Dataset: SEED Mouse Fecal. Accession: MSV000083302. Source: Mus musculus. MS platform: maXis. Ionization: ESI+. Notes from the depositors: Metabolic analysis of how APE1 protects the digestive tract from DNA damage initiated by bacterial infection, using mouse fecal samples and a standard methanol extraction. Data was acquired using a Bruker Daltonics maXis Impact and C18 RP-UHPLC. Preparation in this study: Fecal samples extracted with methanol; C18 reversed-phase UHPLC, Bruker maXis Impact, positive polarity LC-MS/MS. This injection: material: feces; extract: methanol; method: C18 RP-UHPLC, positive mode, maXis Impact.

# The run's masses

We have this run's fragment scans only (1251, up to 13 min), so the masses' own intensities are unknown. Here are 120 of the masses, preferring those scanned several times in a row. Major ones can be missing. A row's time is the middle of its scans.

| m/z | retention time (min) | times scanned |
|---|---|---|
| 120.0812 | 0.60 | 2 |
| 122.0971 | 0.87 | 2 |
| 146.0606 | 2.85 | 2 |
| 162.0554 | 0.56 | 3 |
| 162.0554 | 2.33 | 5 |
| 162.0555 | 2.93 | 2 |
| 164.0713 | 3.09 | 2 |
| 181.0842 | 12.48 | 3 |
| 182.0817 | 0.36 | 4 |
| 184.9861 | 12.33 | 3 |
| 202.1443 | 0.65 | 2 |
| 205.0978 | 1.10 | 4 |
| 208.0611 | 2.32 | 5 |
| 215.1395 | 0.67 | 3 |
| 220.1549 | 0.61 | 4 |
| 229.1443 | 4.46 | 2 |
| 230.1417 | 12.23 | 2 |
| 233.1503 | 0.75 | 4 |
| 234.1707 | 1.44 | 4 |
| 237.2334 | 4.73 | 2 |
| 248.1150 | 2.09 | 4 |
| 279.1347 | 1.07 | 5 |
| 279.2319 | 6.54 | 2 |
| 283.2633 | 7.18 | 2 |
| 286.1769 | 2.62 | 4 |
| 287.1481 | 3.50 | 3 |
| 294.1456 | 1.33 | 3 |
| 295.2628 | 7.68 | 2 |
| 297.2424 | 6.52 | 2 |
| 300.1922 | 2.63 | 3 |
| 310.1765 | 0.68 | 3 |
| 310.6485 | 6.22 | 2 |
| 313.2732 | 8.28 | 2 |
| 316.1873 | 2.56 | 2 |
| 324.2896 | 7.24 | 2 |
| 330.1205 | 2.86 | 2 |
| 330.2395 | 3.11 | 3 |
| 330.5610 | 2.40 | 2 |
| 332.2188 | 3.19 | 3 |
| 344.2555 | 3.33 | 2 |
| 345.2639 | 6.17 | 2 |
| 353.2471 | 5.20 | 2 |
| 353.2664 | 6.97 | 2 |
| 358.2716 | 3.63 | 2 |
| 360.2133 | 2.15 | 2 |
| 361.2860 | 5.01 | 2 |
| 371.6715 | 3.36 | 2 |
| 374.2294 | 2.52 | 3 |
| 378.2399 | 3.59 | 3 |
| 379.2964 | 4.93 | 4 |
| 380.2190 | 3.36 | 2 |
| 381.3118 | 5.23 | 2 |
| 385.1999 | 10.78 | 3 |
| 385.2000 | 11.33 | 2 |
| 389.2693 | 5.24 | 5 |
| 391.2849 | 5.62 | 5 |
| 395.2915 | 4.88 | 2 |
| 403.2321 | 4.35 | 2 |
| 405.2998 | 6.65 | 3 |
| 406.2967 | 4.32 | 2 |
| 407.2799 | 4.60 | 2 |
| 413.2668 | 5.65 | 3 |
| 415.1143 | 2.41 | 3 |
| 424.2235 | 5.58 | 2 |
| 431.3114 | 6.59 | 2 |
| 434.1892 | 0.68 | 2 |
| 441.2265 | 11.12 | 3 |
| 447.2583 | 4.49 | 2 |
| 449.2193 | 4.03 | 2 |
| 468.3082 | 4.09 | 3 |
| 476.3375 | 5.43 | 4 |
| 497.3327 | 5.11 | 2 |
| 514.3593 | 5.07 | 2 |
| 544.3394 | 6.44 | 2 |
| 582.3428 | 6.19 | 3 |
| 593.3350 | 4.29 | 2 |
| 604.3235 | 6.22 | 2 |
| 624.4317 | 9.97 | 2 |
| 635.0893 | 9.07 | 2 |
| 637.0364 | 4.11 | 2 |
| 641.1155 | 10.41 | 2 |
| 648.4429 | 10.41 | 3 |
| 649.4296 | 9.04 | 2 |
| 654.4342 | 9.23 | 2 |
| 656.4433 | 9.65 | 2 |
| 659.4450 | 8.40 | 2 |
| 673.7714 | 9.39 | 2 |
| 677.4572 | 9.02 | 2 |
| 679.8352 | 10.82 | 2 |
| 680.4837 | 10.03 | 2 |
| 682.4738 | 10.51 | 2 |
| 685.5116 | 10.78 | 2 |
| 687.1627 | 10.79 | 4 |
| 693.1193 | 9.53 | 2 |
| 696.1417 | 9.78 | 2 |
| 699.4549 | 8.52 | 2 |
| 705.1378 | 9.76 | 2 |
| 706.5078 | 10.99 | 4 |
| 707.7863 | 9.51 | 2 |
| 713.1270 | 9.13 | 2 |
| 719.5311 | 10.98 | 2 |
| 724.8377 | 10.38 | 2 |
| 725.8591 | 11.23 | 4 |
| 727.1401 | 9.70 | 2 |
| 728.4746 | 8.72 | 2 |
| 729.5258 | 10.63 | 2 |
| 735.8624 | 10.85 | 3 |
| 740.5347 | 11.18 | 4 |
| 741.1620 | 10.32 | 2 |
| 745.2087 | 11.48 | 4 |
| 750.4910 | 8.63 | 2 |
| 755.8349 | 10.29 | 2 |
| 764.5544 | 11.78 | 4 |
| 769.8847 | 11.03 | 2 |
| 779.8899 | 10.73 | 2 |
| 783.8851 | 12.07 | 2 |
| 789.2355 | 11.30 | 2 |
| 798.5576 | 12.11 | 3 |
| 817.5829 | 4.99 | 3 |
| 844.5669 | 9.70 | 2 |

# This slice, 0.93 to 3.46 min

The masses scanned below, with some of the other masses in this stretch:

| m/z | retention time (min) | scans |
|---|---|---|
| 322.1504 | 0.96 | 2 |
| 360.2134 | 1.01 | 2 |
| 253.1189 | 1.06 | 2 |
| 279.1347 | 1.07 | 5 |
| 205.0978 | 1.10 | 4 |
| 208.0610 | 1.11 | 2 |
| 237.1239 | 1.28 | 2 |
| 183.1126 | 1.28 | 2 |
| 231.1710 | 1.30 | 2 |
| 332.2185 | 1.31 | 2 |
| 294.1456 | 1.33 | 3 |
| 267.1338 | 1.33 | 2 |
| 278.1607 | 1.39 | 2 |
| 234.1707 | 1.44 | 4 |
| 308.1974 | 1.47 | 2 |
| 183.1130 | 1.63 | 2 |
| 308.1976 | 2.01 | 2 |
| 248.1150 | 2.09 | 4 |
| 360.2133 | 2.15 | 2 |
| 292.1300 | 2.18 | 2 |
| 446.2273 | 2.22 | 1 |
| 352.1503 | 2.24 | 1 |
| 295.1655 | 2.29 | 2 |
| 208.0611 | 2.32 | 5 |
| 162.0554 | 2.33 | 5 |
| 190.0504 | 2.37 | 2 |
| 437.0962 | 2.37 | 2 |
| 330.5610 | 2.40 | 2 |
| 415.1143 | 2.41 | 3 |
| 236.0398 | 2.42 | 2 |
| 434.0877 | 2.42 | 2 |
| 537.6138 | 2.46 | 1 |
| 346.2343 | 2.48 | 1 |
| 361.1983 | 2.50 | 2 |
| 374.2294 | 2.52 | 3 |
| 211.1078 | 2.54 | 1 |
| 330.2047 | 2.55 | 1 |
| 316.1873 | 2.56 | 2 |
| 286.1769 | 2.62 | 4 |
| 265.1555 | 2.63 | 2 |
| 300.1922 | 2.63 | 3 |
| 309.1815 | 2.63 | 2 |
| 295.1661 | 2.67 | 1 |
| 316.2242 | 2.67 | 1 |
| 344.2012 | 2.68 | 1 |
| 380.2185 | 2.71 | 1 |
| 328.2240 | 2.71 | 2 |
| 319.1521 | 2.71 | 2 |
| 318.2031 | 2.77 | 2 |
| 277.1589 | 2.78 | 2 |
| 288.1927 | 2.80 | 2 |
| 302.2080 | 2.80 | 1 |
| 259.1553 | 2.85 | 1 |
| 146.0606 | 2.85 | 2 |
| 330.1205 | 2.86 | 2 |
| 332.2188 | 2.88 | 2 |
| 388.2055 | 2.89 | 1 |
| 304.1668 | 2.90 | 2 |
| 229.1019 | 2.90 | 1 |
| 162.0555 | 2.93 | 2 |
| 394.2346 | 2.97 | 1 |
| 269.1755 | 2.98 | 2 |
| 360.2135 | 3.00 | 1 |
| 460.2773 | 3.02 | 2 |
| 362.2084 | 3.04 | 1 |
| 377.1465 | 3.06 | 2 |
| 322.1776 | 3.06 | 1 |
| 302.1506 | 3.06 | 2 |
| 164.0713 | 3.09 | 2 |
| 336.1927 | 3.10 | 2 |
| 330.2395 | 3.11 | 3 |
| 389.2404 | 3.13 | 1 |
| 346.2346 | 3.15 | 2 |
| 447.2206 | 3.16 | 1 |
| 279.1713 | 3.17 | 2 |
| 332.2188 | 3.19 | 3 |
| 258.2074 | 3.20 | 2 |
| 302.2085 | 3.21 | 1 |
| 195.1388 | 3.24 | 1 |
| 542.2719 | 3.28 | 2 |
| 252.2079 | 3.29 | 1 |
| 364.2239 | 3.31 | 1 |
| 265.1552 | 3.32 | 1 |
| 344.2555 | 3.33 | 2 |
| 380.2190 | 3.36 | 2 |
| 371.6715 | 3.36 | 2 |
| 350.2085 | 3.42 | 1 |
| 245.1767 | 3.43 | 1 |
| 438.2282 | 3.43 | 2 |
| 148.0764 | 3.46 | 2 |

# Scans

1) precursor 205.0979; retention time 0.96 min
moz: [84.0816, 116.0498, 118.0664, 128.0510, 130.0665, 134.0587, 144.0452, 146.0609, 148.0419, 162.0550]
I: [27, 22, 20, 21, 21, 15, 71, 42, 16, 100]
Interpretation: Likely formula C11H12N2O2 ([M+H]+, ion C11H13N2O2+). This scan alone may not settle the call.
Annotated peaks: 162.0550 C9H8NO2+; 146.0609 C9H8NO+; 144.0452 C9H6NO+; 130.0665 C9H8N+; 128.0510 C9H6N+; 118.0664 C8H8N+; 116.0498 C8H6N+; 84.0816 C5H10N+
Ranked candidates for C11H12N2O2 [M+H]+: Tryptophan, NC(Cc1c[nH]c2ccccc12)C(=O)O: 0.18; 2-(1H-indol-3-ylmethylamino)acetic acid, O=C(O)CNCc1c[nH]c2ccccc12: 0.03; none of these: 0.79

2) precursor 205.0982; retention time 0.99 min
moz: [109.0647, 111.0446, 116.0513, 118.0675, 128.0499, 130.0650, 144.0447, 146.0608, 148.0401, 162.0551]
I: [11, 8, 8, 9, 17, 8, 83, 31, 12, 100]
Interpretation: [M+H]+ of C11H12N2O2; best candidate, uncertain: Tryptophan, NC(Cc1c[nH]c2ccccc12)C(=O)O. This scan alone may not settle the call.
Annotated peaks: 162.0551 C9H8NO2+; 148.0401 C8H6NO2+; 146.0608 C9H8NO+; 144.0447 C9H6NO+; 130.0650 C9H8N+; 128.0499 C9H6N+; 111.0446 C6H7O2+; 109.0647 C7H9O+
Ranked candidates for C11H12N2O2 [M+H]+: Tryptophan, NC(Cc1c[nH]c2ccccc12)C(=O)O: 0.60; none of these: 0.40

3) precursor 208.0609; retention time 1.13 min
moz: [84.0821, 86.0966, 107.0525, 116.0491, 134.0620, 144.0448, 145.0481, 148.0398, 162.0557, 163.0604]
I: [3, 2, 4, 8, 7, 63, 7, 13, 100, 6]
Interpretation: Likely formula C10H9NO4 ([M+H]+, ion C10H10NO4+). Likely class: Indoles and derivatives.
Annotated peaks: 162.0557 C9H8NO2+; 148.0398 C8H6NO2+; 144.0448 C9H6NO+; 116.0491 C8H6N+
Ranked candidates for C10H9NO4 [M+H]+: 2-(7-hydroxy-2-oxo-1,3-dihydroindol-3-yl)acetic acid, O=C(O)CC1C(=O)Nc2c(O)cccc21: 0.14; 2-(6-hydroxy-2-oxo-1,3-dihydroindol-3-yl)acetic acid, O=C(O)CC1C(=O)Nc2cc(O)ccc21: 0.05; 2-(5-hydroxy-2-oxo-1,3-dihydroindol-3-yl)acetic acid, O=C(O)CC1C(=O)Nc2ccc(O)cc21 (in silico): 0.03; none of these: 0.78

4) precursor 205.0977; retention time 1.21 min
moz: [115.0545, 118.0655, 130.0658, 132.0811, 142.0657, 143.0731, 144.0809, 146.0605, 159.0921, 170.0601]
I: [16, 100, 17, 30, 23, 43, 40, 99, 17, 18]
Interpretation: Putatively Tryptophan (C11H12N2O2, [M+H]+): NC(Cc1c[nH]c2ccccc12)C(=O)O. (Organoheterocyclic compounds > Indoles and derivatives).
Annotated peaks: 170.0601 C11H8NO+; 159.0921 C10H11N2+ tryptophan immonium; 146.0605 C9H8NO+; 144.0809 C10H10N+; 143.0731 C10H9N+•; 142.0657 C10H8N+; 132.0811 C9H10N+; 130.0658 C9H8N+ indolylmethyl (quinolinium); 118.0655 C8H8N+; 115.0545 C9H7+

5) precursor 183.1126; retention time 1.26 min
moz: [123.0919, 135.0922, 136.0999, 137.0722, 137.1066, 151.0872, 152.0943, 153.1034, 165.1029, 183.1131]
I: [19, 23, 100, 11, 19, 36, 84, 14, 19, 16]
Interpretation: Likely formula C9H14N2O2 ([M+H]+, ion C9H15N2O2+).
Annotated peaks: 183.1131 precursor; 165.1029 C9H13N2O+; 153.1034 C8H13N2O+; 152.0943 C8H12N2O+•; 151.0872 C8H11N2O+; 137.1066 C8H13N2+; 137.0722 C7H9N2O+; 136.0999 C8H12N2+•; 135.0922 C8H11N2+; 123.0919 C7H11N2+
Ranked candidates for C9H14N2O2 [M+H]+: Cc1nc(C)c(C(O)CO)nc1C (in silico): 0.17; 2-[5-(2-hydroxyethyl)-6-methylpyrazin-2-yl]ethanol, Cc1nc(CCO)cnc1CCO: 0.10; none of these: 0.73

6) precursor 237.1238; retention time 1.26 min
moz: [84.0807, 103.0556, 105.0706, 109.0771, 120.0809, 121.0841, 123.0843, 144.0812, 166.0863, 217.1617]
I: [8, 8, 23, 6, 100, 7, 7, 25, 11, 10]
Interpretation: Tentatively Ala-phe, CC(N)C(=O)NC(Cc1ccccc1)C(=O)O or a related isomer (C12H16N2O3, [M+H]+).
Annotated peaks: 166.0863 C9H12NO2+; 144.0812 C10H10N+; 120.0809 C8H10N+; 109.0771 C6H9N2+; 105.0706 C8H9+; 103.0556 C8H7+; 84.0807 C5H10N+
Ranked candidates for C12H16N2O3 [M+H]+: Ala-phe, CC(N)C(=O)NC(Cc1ccccc1)C(=O)O: 0.40; beta-Ala-Phe, NCCC(=O)NC(Cc1ccccc1)C(=O)O: 0.09; none of these: 0.51

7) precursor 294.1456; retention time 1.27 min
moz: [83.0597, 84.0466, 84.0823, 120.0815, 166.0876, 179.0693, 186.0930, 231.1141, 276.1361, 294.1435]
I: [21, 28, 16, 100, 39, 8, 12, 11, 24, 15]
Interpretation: [M+H]+ of C14H19N3O4; probably Gln-Phe, NC(=O)CCC(N)C(=O)NC(Cc1ccccc1)C(=O)O or a near isomer. Likely class: Carboxylic acids and derivatives.
Annotated peaks: 294.1435 precursor; 276.1361 C14H18N3O3+; 231.1141 C13H15N2O2+; 186.0930 C12H12NO+; 166.0876 C9H12NO2+; 120.0815 C8H10N+; 84.0823 C5H10N+; 83.0597 C4H7N2+

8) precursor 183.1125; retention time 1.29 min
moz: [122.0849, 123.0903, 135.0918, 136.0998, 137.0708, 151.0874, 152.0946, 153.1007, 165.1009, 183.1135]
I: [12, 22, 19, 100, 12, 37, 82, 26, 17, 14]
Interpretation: Likely formula C9H14N2O2 ([M+H]+, ion C9H15N2O2+).
Annotated peaks: 183.1135 precursor; 152.0946 C8H12N2O+•; 151.0874 C8H11N2O+; 137.0708 C7H9N2O+; 136.0998 C8H12N2+•; 135.0918 C8H11N2+; 122.0849 C7H10N2+•
Ranked candidates for C9H14N2O2 [M+H]+: Cc1nc(C)c(C(O)CO)nc1C (in silico): 0.17; 2-[5-(2-hydroxyethyl)-6-methylpyrazin-2-yl]ethanol, Cc1nc(CCO)cnc1CCO: 0.10; none of these: 0.73

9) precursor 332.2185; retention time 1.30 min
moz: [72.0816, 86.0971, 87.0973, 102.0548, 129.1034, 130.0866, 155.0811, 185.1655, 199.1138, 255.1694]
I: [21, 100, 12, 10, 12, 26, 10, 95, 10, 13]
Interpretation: Likely formula C15H29N3O5 ([M+H]+, ion C15H30N3O5+).
Annotated peaks: 255.1694 C13H23N2O3+; 199.1138 C14H15O+; 185.1655 C10H21N2O+; 155.0811 C7H11N2O2+; 130.0866 C6H12NO2+; 129.1034 C6H13N2O+; 102.0548 C4H8NO2+; 86.0971 C5H12N+; 72.0816 C4H10N+
Ranked candidates for C15H29N3O5 [M+H]+: Leu-Val-Thr, CC(C)CC(N)C(=O)NC(C(=O)NC(C(=O)O)C(C)O)C(C)C: 0.06; Ile-Val-Thr, CCC(C)C(N)C(=O)NC(C(=O)NC(C(=O)O)C(C)O)C(C)C: 0.05; Val-Ile-Thr, CCC(C)C(NC(=O)C(N)C(C)C)C(=O)NC(C(=O)O)C(C)O: 0.04; Ile-Ser-Ile, CCC(C)C(N)C(=O)NC(CO)C(=O)NC(C(=O)O)C(C)CC: 0.04; none of these: 0.81

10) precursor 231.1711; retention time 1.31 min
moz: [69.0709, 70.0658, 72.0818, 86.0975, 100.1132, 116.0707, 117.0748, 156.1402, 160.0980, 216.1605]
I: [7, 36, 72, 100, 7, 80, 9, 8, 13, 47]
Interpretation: Tentatively H-Ile-Val-OH, CCC(C)C(N)C(=O)NC(C(=O)O)C(C)C or a related isomer (C11H22N2O3, [M+H]+). Likely class: Carboxylic acids and derivatives.
Annotated peaks: 160.0980 C7H14NO3+; 116.0707 C5H10NO2+; 100.1132 C6H14N+; 86.0975 C5H12N+; 72.0818 C4H10N+; 70.0658 C4H8N+; 69.0709 C5H9+
Ranked candidates for C11H22N2O3 [M+H]+: H-Ile-Val-OH, CCC(C)C(N)C(=O)NC(C(=O)O)C(C)C: 0.11; Leucylvaline, CC(C)CC(N)C(=O)NC(C(=O)O)C(C)C: 0.09; none of these: 0.80

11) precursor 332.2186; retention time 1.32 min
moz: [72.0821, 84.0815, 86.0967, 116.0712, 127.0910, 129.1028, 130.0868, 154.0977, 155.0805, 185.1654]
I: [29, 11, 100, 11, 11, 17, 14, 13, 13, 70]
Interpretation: Ion formula probably C15H30N3O5+.
Annotated peaks: 185.1654 C10H21N2O+; 154.0977 C7H12N3O+; 130.0868 C6H12NO2+; 129.1028 C6H13N2O+; 116.0712 C5H10NO2+; 86.0967 C5H12N+; 84.0815 C5H10N+; 72.0821 C4H10N+
Ranked candidates for C15H29N3O5 [M+H]+: Leu-Val-Thr, CC(C)CC(N)C(=O)NC(C(=O)NC(C(=O)O)C(C)O)C(C)C: 0.15; Leu-Ser-Ile, CCC(C)C(NC(=O)C(CO)NC(=O)C(N)CC(C)C)C(=O)O: 0.10; Ile-Ser-Ile, CCC(C)C(N)C(=O)NC(CO)C(=O)NC(C(=O)O)C(C)CC: 0.08; Ile-Val-Thr, CCC(C)C(N)C(=O)NC(C(=O)NC(C(=O)O)C(C)O)C(C)C: 0.06; Val-Leu-Thr, CC(C)CC(NC(=O)C(N)C(C)C)C(=O)NC(C(=O)O)C(C)O: 0.05; none of these: 0.56

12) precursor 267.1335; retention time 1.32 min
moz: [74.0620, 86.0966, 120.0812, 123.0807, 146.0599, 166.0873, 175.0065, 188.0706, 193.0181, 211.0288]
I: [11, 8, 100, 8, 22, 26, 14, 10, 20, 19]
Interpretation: Tentatively H-Thr-Phe-OH, CC(O)C(N)C(=O)NC(Cc1ccccc1)C(=O)O or a related isomer (C13H18N2O4, [M+H]+). Likely class: Carboxylic acids and derivatives.
Annotated peaks: 188.0706 C11H10NO2+; 166.0873 C9H12NO2+; 146.0599 C9H8NO+; 123.0807 C8H11O+; 120.0812 C8H10N+; 86.0966 C5H12N+
Ranked candidates for C13H18N2O4 [M+H]+: H-Thr-Phe-OH, CC(O)C(N)C(=O)NC(Cc1ccccc1)C(=O)O: 0.31; none of these: 0.69

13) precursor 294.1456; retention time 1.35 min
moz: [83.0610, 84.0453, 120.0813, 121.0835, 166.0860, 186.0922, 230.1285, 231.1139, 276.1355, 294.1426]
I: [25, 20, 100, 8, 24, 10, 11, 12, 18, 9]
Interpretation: [M+H]+ of C14H19N3O4; probably Gln-Phe, NC(=O)CCC(N)C(=O)NC(Cc1ccccc1)C(=O)O or a near isomer. Likely class: Carboxylic acids and derivatives.
Annotated peaks: 294.1426 precursor; 276.1355 C14H18N3O3+; 231.1139 C13H15N2O2+; 230.1285 C13H16N3O+; 186.0922 C12H12NO+; 166.0860 C9H12NO2+; 120.0813 C8H10N+; 84.0453 C4H6NO+; 83.0610 C4H7N2+

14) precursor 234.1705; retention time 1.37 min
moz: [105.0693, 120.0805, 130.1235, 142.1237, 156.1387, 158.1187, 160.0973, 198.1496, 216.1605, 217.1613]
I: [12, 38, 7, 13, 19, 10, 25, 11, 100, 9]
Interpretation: Likely formula C11H23NO4 ([M+H]+, ion C11H24NO4+).
Annotated peaks: 216.1605 C11H22NO3+; 198.1496 C11H20NO2+; 160.0973 C7H14NO3+; 158.1187 C8H16NO2+; 156.1387 C9H18NO+; 142.1237 C8H16NO+; 130.1235 C7H16NO+; 120.0805 C8H10N+; 105.0693 C8H9+
Ranked candidates for C11H23NO4 [M+H]+: Sinbaglustat, CCCCCN1CC(O)C(O)C(O)C1CO: 0.13; 3,4,5-trihydroxy-2-(pentylamino)hexanal, CCCCCNC(C=O)C(O)C(O)C(C)O: 0.05; none of these: 0.82

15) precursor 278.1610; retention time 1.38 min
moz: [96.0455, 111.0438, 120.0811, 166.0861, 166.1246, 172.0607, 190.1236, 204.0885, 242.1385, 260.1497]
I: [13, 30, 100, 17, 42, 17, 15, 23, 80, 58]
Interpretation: Mass differences fit H2O to 260.1497. Formula candidates: C12H24NO6+ 0.87. The first would be C12H23NO6 as [M+H]+. Assuming C12H24NO6+: fragment formulas: 260.1497 C12H22NO5+, 242.1385 C12H20NO4+, 204.0885 C8H14NO5+, 166.0861 C9H12NO2+, 120.0811 C8H10N+, 111.0438 C6H7O2+, 96.0455 C5H6NO+. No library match.

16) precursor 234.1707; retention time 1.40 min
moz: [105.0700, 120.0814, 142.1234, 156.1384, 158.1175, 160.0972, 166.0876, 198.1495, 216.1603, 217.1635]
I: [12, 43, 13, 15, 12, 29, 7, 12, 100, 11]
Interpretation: Likely formula C11H23NO4 ([M+H]+, ion C11H24NO4+).
Annotated peaks: 216.1603 C11H22NO3+; 198.1495 C11H20NO2+; 160.0972 C7H14NO3+; 158.1175 C8H16NO2+; 156.1384 C9H18NO+; 142.1234 C8H16NO+; 120.0814 C8H10N+; 105.0700 C8H9+
Ranked candidates for C11H23NO4 [M+H]+: Sinbaglustat, CCCCCN1CC(O)C(O)C(O)C1CO: 0.13; 3,4,5-trihydroxy-2-(pentylamino)hexanal, CCCCCNC(C=O)C(O)C(O)C(C)O: 0.05; none of these: 0.82

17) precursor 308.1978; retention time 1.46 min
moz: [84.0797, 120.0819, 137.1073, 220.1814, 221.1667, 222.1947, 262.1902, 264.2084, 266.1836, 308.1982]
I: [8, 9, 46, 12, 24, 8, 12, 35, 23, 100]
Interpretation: Likely formula C16H25N3O3 ([M+H]+, ion C16H26N3O3+). This scan alone may not settle the call.
Annotated peaks: 308.1982 precursor; 264.2084 C15H26N3O+; 221.1667 C13H21N2O+; 220.1814 C13H22N3+; 137.1073 C8H13N2+; 120.0819 C8H10N+

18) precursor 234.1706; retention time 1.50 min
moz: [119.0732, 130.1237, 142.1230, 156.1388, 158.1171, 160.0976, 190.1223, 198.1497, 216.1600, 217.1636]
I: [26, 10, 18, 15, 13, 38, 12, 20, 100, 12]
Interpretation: Likely formula C11H23NO4 ([M+H]+, ion C11H24NO4+).
Annotated peaks: 216.1600 C11H22NO3+; 198.1497 C11H20NO2+; 160.0976 C7H14NO3+; 158.1171 C8H16NO2+; 156.1388 C9H18NO+; 142.1230 C8H16NO+; 130.1237 C7H16NO+; 119.0732 C8H9N+•
Ranked candidates for C11H23NO4 [M+H]+: Sinbaglustat, CCCCCN1CC(O)C(O)C(O)C1CO: 0.13; 3,4,5-trihydroxy-2-(pentylamino)hexanal, CCCCCNC(C=O)C(O)C(O)C(C)O: 0.05; none of these: 0.82

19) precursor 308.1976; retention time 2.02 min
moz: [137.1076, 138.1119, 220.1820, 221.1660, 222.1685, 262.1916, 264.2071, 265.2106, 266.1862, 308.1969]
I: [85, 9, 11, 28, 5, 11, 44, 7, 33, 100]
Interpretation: Likely formula C16H25N3O3 ([M+H]+, ion C16H26N3O3+). Likely class: Carboxylic acids and derivatives. This scan alone may not settle the call.
Annotated peaks: 308.1969 precursor; 266.1862 C14H24N3O2+; 264.2071 C15H26N3O+; 262.1916 C15H24N3O+; 221.1660 C13H21N2O+; 220.1820 C13H22N3+; 137.1076 C8H13N2+

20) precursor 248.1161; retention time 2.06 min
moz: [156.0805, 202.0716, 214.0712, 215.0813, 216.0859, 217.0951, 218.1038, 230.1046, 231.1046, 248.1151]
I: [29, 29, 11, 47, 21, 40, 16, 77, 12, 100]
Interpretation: Likely formula C11H13N5O2 ([M+H]+, ion C11H14N5O2+).
Annotated peaks: 248.1151 precursor; 230.1046 C11H12N5O+; 218.1038 C10H12N5O+; 217.0951 C10H11N5O+•; 215.0813 C10H9N5O+•; 202.0716 C9H8N5O+
Ranked candidates for C11H13N5O2 [M+H]+: CC(CO)c1cn2c3nc[nH]c3c(=O)n(C)c2n1 (in silico): 0.14; none of these: 0.86

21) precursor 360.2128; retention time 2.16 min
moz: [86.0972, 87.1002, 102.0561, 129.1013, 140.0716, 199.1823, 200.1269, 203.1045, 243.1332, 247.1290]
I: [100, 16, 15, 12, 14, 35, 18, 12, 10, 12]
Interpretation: Ion formula probably C16H30N3O6+.
Annotated peaks: 247.1290 C10H19N2O5+; 243.1332 C11H19N2O4+; 203.1045 C8H15N2O4+; 199.1823 C11H23N2O+; 140.0716 C7H10NO2+; 102.0561 C4H8NO2+; 86.0972 C5H12N+
Ranked candidates for C16H29N3O6 [M+H]+: Leu-Leu-Asp, CC(C)CC(N)C(=O)NC(CC(C)C)C(=O)NC(CC(=O)O)C(=O)O: 0.20; Leu-Ile-Asp, CCC(C)C(NC(=O)C(N)CC(C)C)C(=O)NC(CC(=O)O)C(=O)O: 0.07; Leu-Asp-Leu, CC(C)CC(N)C(=O)NC(CC(=O)O)C(=O)NC(CC(C)C)C(=O)O: 0.06; Ile-Ile-Asp, CCC(C)C(N)C(=O)NC(C(=O)NC(CC(=O)O)C(=O)O)C(C)CC: 0.06; Ile-Leu-Asp, CCC(C)C(N)C(=O)NC(CC(C)C)C(=O)NC(CC(=O)O)C(=O)O: 0.04; none of these: 0.57

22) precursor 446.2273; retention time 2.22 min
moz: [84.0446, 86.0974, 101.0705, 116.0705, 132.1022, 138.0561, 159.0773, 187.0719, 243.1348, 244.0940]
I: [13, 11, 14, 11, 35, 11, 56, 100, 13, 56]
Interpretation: Fragments with one fitting formula: 138.0561 C7H8NO2+, 116.0705 C5H10NO2+, 101.0705 C4H9N2O+, 86.0974 C5H12N+, 84.0446 C4H6NO+. No formula scored well. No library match.

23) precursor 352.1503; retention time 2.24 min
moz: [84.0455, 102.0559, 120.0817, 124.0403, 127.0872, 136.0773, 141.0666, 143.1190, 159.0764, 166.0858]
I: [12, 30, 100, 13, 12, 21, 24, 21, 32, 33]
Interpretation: Likely formula C16H21N3O6 ([M+H]+, ion C16H22N3O6+).
Annotated peaks: 166.0858 C9H12NO2+; 159.0764 C6H11N2O3+; 143.1190 C7H15N2O+; 141.0666 C6H9N2O2+; 136.0773 C8H10NO+; 127.0872 C6H11N2O+; 124.0403 C6H6NO2+; 120.0817 C8H10N+; 102.0559 C4H8NO2+; 84.0455 C4H6NO+
Ranked candidates for C16H21N3O6 [M+H]+: Gly-Glu-Phe, NCC(=O)NC(CCC(=O)O)C(=O)NC(Cc1ccccc1)C(=O)O: 0.10; Glu-Gly-Phe, NC(CCC(=O)O)C(=O)NCC(=O)NC(Cc1ccccc1)C(=O)O: 0.04; none of these: 0.86

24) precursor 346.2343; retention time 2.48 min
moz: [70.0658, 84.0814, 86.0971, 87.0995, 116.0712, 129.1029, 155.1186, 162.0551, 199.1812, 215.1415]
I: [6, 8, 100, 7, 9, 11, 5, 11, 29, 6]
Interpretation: Likely formula C16H31N3O5 ([M+H]+, ion C16H32N3O5+).
Annotated peaks: 199.1812 C11H23N2O+; 162.0551 C9H8NO2+; 155.1186 C8H15N2O+; 129.1029 C6H13N2O+; 116.0712 C5H10NO2+; 86.0971 C5H12N+; 84.0814 C5H10N+; 70.0658 C4H8N+

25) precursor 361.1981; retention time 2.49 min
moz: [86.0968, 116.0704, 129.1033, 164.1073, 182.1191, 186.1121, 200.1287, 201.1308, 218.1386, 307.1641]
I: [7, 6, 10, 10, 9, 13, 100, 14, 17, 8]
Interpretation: Composition C16H29N2O7+; not identified further.
Annotated peaks: 218.1386 C10H20NO4+; 200.1287 C10H18NO3+; 186.1121 C9H16NO3+; 182.1191 C10H16NO2+; 164.1073 C10H14NO+; 129.1033 C6H13N2O+; 116.0704 C5H10NO2+; 86.0968 C5H12N+

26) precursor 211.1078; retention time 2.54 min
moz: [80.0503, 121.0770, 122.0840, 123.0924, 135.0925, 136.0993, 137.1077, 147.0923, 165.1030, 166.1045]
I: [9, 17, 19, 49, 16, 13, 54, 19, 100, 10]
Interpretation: Likely formula C10H14N2O3 ([M+H]+, ion C10H15N2O3+).
Annotated peaks: 165.1030 C9H13N2O+; 147.0923 C9H11N2+; 137.1077 C8H13N2+; 136.0993 C8H12N2+•; 135.0925 C8H11N2+; 123.0924 C7H11N2+; 122.0840 C7H10N2+•; 121.0770 C7H9N2+; 80.0503 C5H6N+
Ranked candidates for C10H14N2O3 [M+H]+: Cc1nc(C)c(CC(O)C(=O)O)nc1C (in silico): 0.10; 2-hydroxy-3-methyl-3-(5-methylpyrazin-2-yl)butanoic acid, Cc1cnc(C(C)(C)C(O)C(=O)O)cn1: 0.05; Cc1nc(C)c(C(C)(O)C(=O)O)nc1C (in silico): 0.03; none of these: 0.82

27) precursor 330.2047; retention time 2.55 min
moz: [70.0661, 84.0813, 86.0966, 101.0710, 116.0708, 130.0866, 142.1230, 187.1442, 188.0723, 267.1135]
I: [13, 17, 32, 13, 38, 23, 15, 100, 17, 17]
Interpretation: Likely formula C15H27N3O5 ([M+H]+, ion C15H28N3O5+). Likely class: Carboxylic acids and derivatives.
Annotated peaks: 187.1442 C9H19N2O2+; 142.1230 C8H16NO+; 130.0866 C6H12NO2+; 116.0708 C5H10NO2+; 101.0710 C4H9N2O+; 86.0966 C5H12N+; 84.0813 C5H10N+; 70.0661 C4H8N+

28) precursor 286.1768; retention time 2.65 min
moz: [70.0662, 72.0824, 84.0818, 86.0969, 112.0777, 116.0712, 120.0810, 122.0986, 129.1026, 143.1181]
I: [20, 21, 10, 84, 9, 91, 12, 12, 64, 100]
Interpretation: Likely formula C13H23N3O4 ([M+H]+, ion C13H24N3O4+).
Annotated peaks: 143.1181 C7H15N2O+; 129.1026 C6H13N2O+; 120.0810 C8H10N+; 116.0712 C5H10NO2+; 86.0969 C5H12N+; 84.0818 C5H10N+; 70.0662 C4H8N+

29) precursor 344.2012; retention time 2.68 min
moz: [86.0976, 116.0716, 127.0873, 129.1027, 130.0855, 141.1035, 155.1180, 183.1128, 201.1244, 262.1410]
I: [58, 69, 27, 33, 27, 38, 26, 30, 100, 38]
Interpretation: Fragments with one fitting formula: 141.1035 C7H13N2O+, 116.0716 C5H10NO2+, 86.0976 C5H12N+. Often a marker: 86.0976 (leucine or isoleucine immonium); isomers are possible. Formula candidates: C16H30N3O3S+ 0.22. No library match.

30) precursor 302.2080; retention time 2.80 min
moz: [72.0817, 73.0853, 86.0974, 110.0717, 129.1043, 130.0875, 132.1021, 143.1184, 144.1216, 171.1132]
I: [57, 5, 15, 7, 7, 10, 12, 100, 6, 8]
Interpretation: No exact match. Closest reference: H-Leu-Ile-OH, CCC(C)C(NC(=O)C(N)CC(C)C)C(=O)O ([M+H]+ 245.1860), shifted by +57.0215 (+C2H3NO). That gives C14H27N3O4 ([M+H]+). Treat the relationship as a lead only.
Annotated peaks: 143.1184 C7H15N2O+; 132.1021 C6H14NO2+; 86.0974 C5H12N+; 72.0817 C4H10N+

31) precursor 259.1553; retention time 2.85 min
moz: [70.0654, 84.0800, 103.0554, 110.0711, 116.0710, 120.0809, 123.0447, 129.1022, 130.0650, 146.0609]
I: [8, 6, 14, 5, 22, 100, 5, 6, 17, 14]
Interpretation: Fragments with one fitting formula: 130.0650 C9H8N+, 120.0809 C8H10N+, 84.0800 C5H10N+, 70.0654 C4H8N+. Often a marker: 130.0650 (indole methylene), 120.0809 (phenylalanine immonium); isomers are possible. Formula candidates: C14H19N4O+ 0.34. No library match.

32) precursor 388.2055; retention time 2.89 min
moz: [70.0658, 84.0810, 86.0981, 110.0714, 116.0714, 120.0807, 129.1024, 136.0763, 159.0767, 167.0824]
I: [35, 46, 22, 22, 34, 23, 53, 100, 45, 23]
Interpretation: Fragments with one fitting formula: 159.0767 C6H11N2O3+, 120.0807 C8H10N+, 116.0714 C5H10NO2+, 84.0810 C5H10N+, 70.0658 C4H8N+. Often a marker: 120.0807 (phenylalanine immonium), 84.0810 (lysine or pipecolate immonium), 70.0658 (proline immonium); isomers are possible. No formula scored well. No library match.

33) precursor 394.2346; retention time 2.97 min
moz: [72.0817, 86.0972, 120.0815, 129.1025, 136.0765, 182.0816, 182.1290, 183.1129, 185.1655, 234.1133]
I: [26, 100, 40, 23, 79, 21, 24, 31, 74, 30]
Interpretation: Tentatively Leu-Val-Tyr, CC(C)CC(N)C(=O)NC(C(=O)NC(Cc1ccc(O)cc1)C(=O)O)C(C)C or a related isomer (C20H31N3O5, [M+H]+). Likely class: Polypeptides.
Annotated peaks: 234.1133 C13H16NO3+; 185.1655 C10H21N2O+; 183.1129 C9H15N2O2+; 182.1290 C9H16N3O+; 182.0816 C9H12NO3+; 136.0765 C8H10NO+; 129.1025 C6H13N2O+; 120.0815 C8H10N+; 86.0972 C5H12N+; 72.0817 C4H10N+

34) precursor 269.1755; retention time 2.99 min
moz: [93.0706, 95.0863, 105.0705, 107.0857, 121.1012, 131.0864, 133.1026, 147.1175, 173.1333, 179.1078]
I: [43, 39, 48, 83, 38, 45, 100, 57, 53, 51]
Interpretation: Fragments with one fitting formula: 147.1175 C11H15+, 133.1026 C10H13+, 121.1012 C9H13+, 107.0857 C8H11+, 105.0705 C8H9+, 95.0863 C7H11+, 93.0706 C7H9+. No formula scored well. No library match.

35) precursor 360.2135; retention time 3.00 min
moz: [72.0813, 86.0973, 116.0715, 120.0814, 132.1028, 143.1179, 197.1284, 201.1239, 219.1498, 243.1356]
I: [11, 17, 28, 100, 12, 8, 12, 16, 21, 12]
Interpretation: Likely formula C16H29N3O6 ([M+H]+, ion C16H30N3O6+). This scan alone may not settle the call.
Annotated peaks: 243.1356 C11H19N2O4+; 219.1498 C13H19N2O+; 201.1239 C9H17N2O3+; 197.1284 C10H17N2O2+; 143.1179 C7H15N2O+; 132.1028 C6H14NO2+; 120.0814 C8H10N+; 116.0715 C5H10NO2+; 86.0973 C5H12N+; 72.0813 C4H10N+
Ranked candidates for C16H29N3O6 [M+H]+: Val-Glu-Leu, CC(C)CC(NC(=O)C(CCC(=O)O)NC(=O)C(N)C(C)C)C(=O)O: 0.12; Val-Glu-Ile, CCC(C)C(NC(=O)C(CCC(=O)O)NC(=O)C(N)C(C)C)C(=O)O: 0.04; Glu-Val-Leu, CC(C)CC(NC(=O)C(NC(=O)C(N)CCC(=O)O)C(C)C)C(=O)O: 0.04; none of these: 0.80

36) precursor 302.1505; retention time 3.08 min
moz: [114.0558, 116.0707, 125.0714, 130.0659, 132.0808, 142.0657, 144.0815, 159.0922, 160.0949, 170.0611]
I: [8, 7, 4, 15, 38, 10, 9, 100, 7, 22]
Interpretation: Tentative: trp-pro (C16H19N3O3, [M+H]+), NC(Cc1c[nH]c2ccccc12)C(=O)N1CCCC1C(=O)O, or a close isomer. Belongs to Carboxylic acids and derivatives.
Annotated peaks: 170.0611 C11H8NO+; 159.0922 C10H11N2+; 144.0815 C10H10N+; 132.0808 C9H10N+

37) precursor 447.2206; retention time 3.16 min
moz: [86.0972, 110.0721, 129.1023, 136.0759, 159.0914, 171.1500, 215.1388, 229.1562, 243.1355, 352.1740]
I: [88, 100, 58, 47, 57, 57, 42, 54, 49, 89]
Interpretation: Fragments with one fitting formula: 86.0972 C5H12N+. Often a marker: 86.0972 (leucine or isoleucine immonium); isomers are possible. No formula scored well. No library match.

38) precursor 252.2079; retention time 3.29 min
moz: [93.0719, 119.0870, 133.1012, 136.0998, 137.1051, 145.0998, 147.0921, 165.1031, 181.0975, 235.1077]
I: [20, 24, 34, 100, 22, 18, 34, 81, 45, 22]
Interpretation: Fragments with one fitting formula: 133.1012 C10H13+, 119.0870 C9H11+. No formula scored well. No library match.

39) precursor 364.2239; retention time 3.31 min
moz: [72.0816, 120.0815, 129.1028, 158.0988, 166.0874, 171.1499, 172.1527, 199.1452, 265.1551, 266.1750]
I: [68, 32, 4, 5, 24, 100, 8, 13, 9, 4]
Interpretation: Likely formula C19H29N3O4 ([M+H]+, ion C19H30N3O4+). Likely class: Polypeptides.
Annotated peaks: 266.1750 C15H24NO3+; 265.1551 C14H21N2O3+; 199.1452 C10H19N2O2+; 171.1499 C9H19N2O+; 166.0874 C9H12NO2+; 120.0815 C8H10N+; 72.0816 C4H10N+
Ranked candidates for C19H29N3O4 [M+H]+: Val-Val-Phe, CC(C)C(N)C(=O)NC(C(=O)NC(Cc1ccccc1)C(=O)O)C(C)C: 0.29; none of these: 0.71

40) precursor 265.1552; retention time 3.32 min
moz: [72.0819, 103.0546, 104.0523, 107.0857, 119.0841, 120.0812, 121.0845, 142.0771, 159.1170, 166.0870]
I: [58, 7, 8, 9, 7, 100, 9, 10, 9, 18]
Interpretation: Tentatively Valylphenylalanine, CC(C)C(N)C(=O)NC(Cc1ccccc1)C(=O)O or a related isomer (C14H20N2O3, [M+H]+). Likely class: Carboxylic acids and derivatives.
Annotated peaks: 166.0870 C9H12NO2+; 159.1170 C12H15+; 120.0812 C8H10N+; 107.0857 C8H11+; 103.0546 C8H7+; 72.0819 C4H10N+
Ranked candidates for C14H20N2O3 [M+H]+: Valylphenylalanine, CC(C)C(N)C(=O)NC(Cc1ccccc1)C(=O)O: 0.26; CC(C)NCC(=O)NC(Cc1ccccc1)C(=O)O: 0.05; none of these: 0.69

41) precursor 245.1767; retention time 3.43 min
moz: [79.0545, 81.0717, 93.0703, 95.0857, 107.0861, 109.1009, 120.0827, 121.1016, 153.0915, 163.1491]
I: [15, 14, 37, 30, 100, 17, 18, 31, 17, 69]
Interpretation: Fragments with one fitting formula: 95.0857 C7H11+. Formula candidates: C13H25O4+ 0.12; C14H21N4+ 0.10. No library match.

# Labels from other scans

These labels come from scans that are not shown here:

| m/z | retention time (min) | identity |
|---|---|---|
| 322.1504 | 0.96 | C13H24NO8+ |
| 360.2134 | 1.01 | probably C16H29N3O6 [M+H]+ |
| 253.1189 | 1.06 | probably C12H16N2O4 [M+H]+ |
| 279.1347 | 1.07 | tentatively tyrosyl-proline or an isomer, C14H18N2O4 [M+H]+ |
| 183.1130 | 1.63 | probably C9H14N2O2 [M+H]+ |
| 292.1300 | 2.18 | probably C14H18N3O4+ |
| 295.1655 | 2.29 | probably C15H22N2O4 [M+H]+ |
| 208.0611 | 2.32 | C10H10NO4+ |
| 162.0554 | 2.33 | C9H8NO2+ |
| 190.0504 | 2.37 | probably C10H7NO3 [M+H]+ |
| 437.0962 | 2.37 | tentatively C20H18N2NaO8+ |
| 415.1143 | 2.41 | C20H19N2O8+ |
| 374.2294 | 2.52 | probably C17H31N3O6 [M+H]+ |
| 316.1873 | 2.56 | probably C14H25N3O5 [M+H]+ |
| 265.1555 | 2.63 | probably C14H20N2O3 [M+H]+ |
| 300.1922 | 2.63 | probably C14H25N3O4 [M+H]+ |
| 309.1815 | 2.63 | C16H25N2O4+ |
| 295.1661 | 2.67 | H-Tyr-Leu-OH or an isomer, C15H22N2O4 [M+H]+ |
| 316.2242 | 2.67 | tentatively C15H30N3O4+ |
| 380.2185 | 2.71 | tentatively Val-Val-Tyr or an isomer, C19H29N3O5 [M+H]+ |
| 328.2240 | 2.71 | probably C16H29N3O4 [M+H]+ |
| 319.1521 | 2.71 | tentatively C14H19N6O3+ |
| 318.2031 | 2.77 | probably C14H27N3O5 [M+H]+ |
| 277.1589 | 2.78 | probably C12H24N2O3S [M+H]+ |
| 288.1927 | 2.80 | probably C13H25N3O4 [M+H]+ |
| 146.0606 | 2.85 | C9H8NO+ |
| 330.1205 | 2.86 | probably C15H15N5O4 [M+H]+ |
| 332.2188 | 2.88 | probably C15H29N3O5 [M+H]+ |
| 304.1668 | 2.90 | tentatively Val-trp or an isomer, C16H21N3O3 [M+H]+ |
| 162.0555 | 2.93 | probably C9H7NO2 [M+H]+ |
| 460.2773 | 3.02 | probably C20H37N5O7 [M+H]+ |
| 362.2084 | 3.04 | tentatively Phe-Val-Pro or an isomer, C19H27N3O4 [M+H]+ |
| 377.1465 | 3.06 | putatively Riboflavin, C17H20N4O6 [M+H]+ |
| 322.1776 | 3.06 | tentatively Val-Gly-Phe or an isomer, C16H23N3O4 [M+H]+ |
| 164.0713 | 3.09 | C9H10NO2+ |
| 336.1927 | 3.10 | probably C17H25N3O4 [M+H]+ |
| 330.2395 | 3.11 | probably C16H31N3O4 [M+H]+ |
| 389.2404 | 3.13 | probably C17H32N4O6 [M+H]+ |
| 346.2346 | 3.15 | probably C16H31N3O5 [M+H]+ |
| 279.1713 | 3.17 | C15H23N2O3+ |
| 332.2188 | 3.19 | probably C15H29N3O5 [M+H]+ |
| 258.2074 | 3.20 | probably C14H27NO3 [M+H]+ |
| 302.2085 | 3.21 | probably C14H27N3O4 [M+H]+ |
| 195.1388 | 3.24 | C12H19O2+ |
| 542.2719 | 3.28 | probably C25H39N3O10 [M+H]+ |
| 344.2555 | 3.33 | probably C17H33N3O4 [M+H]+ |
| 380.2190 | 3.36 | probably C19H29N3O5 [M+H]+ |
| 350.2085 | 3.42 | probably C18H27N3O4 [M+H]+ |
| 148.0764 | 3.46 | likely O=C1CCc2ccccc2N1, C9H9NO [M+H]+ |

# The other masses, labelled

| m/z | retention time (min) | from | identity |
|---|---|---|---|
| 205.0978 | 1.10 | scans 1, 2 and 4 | putatively Tryptophan, C11H12N2O2 [M+H]+ |
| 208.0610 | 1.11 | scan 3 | probably C10H9NO4 [M+H]+ |
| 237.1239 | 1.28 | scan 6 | tentatively Ala-phe or an isomer, C12H16N2O3 [M+H]+ |
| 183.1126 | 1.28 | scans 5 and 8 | probably C9H14N2O2 [M+H]+ |
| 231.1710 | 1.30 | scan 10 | tentatively H-Ile-Val-OH or an isomer, C11H22N2O3 [M+H]+ |
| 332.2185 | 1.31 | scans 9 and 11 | probably C15H29N3O5 [M+H]+ |
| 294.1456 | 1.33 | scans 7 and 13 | likely Gln-Phe or an isomer, C14H19N3O4 [M+H]+ |
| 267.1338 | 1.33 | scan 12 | tentatively H-Thr-Phe-OH or an isomer, C13H18N2O4 [M+H]+ |
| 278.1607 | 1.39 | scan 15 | unlabelled |
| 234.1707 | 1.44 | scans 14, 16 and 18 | probably C11H23NO4 [M+H]+ |
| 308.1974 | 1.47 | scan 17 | probably C16H25N3O3 [M+H]+ |
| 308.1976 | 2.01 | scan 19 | probably C16H25N3O3 [M+H]+ |
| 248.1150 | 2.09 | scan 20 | probably C11H13N5O2 [M+H]+ |
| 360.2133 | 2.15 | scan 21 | tentatively C16H30N3O6+ |
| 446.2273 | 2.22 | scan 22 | unlabelled |
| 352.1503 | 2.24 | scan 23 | probably C16H21N3O6 [M+H]+ |
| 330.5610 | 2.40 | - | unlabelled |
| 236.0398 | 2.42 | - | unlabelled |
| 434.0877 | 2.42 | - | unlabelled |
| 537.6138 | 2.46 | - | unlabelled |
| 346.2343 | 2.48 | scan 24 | probably C16H31N3O5 [M+H]+ |
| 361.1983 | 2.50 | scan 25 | C16H29N2O7+ |
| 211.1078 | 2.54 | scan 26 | probably C10H14N2O3 [M+H]+ |
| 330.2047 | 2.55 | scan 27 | probably C15H27N3O5 [M+H]+ |
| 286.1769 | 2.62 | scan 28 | probably C13H23N3O4 [M+H]+ |
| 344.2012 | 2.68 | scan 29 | unlabelled |
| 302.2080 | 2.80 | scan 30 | probably C14H27N3O4 [M+H]+ |
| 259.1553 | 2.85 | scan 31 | unlabelled |
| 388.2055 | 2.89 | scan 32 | unlabelled |
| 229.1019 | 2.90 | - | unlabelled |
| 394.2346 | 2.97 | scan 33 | tentatively Leu-Val-Tyr or an isomer, C20H31N3O5 [M+H]+ |
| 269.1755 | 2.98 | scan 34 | unlabelled |
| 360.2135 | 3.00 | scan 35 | probably C16H29N3O6 [M+H]+ |
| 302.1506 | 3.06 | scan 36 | tentatively trp-pro or an isomer, C16H19N3O3 [M+H]+ |
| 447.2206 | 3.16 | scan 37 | unlabelled |
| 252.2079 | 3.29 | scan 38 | unlabelled |
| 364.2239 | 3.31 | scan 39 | probably C19H29N3O4 [M+H]+ |
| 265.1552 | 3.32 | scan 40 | tentatively Valylphenylalanine or an isomer, C14H20N2O3 [M+H]+ |
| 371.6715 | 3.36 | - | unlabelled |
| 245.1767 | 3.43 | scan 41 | unlabelled |
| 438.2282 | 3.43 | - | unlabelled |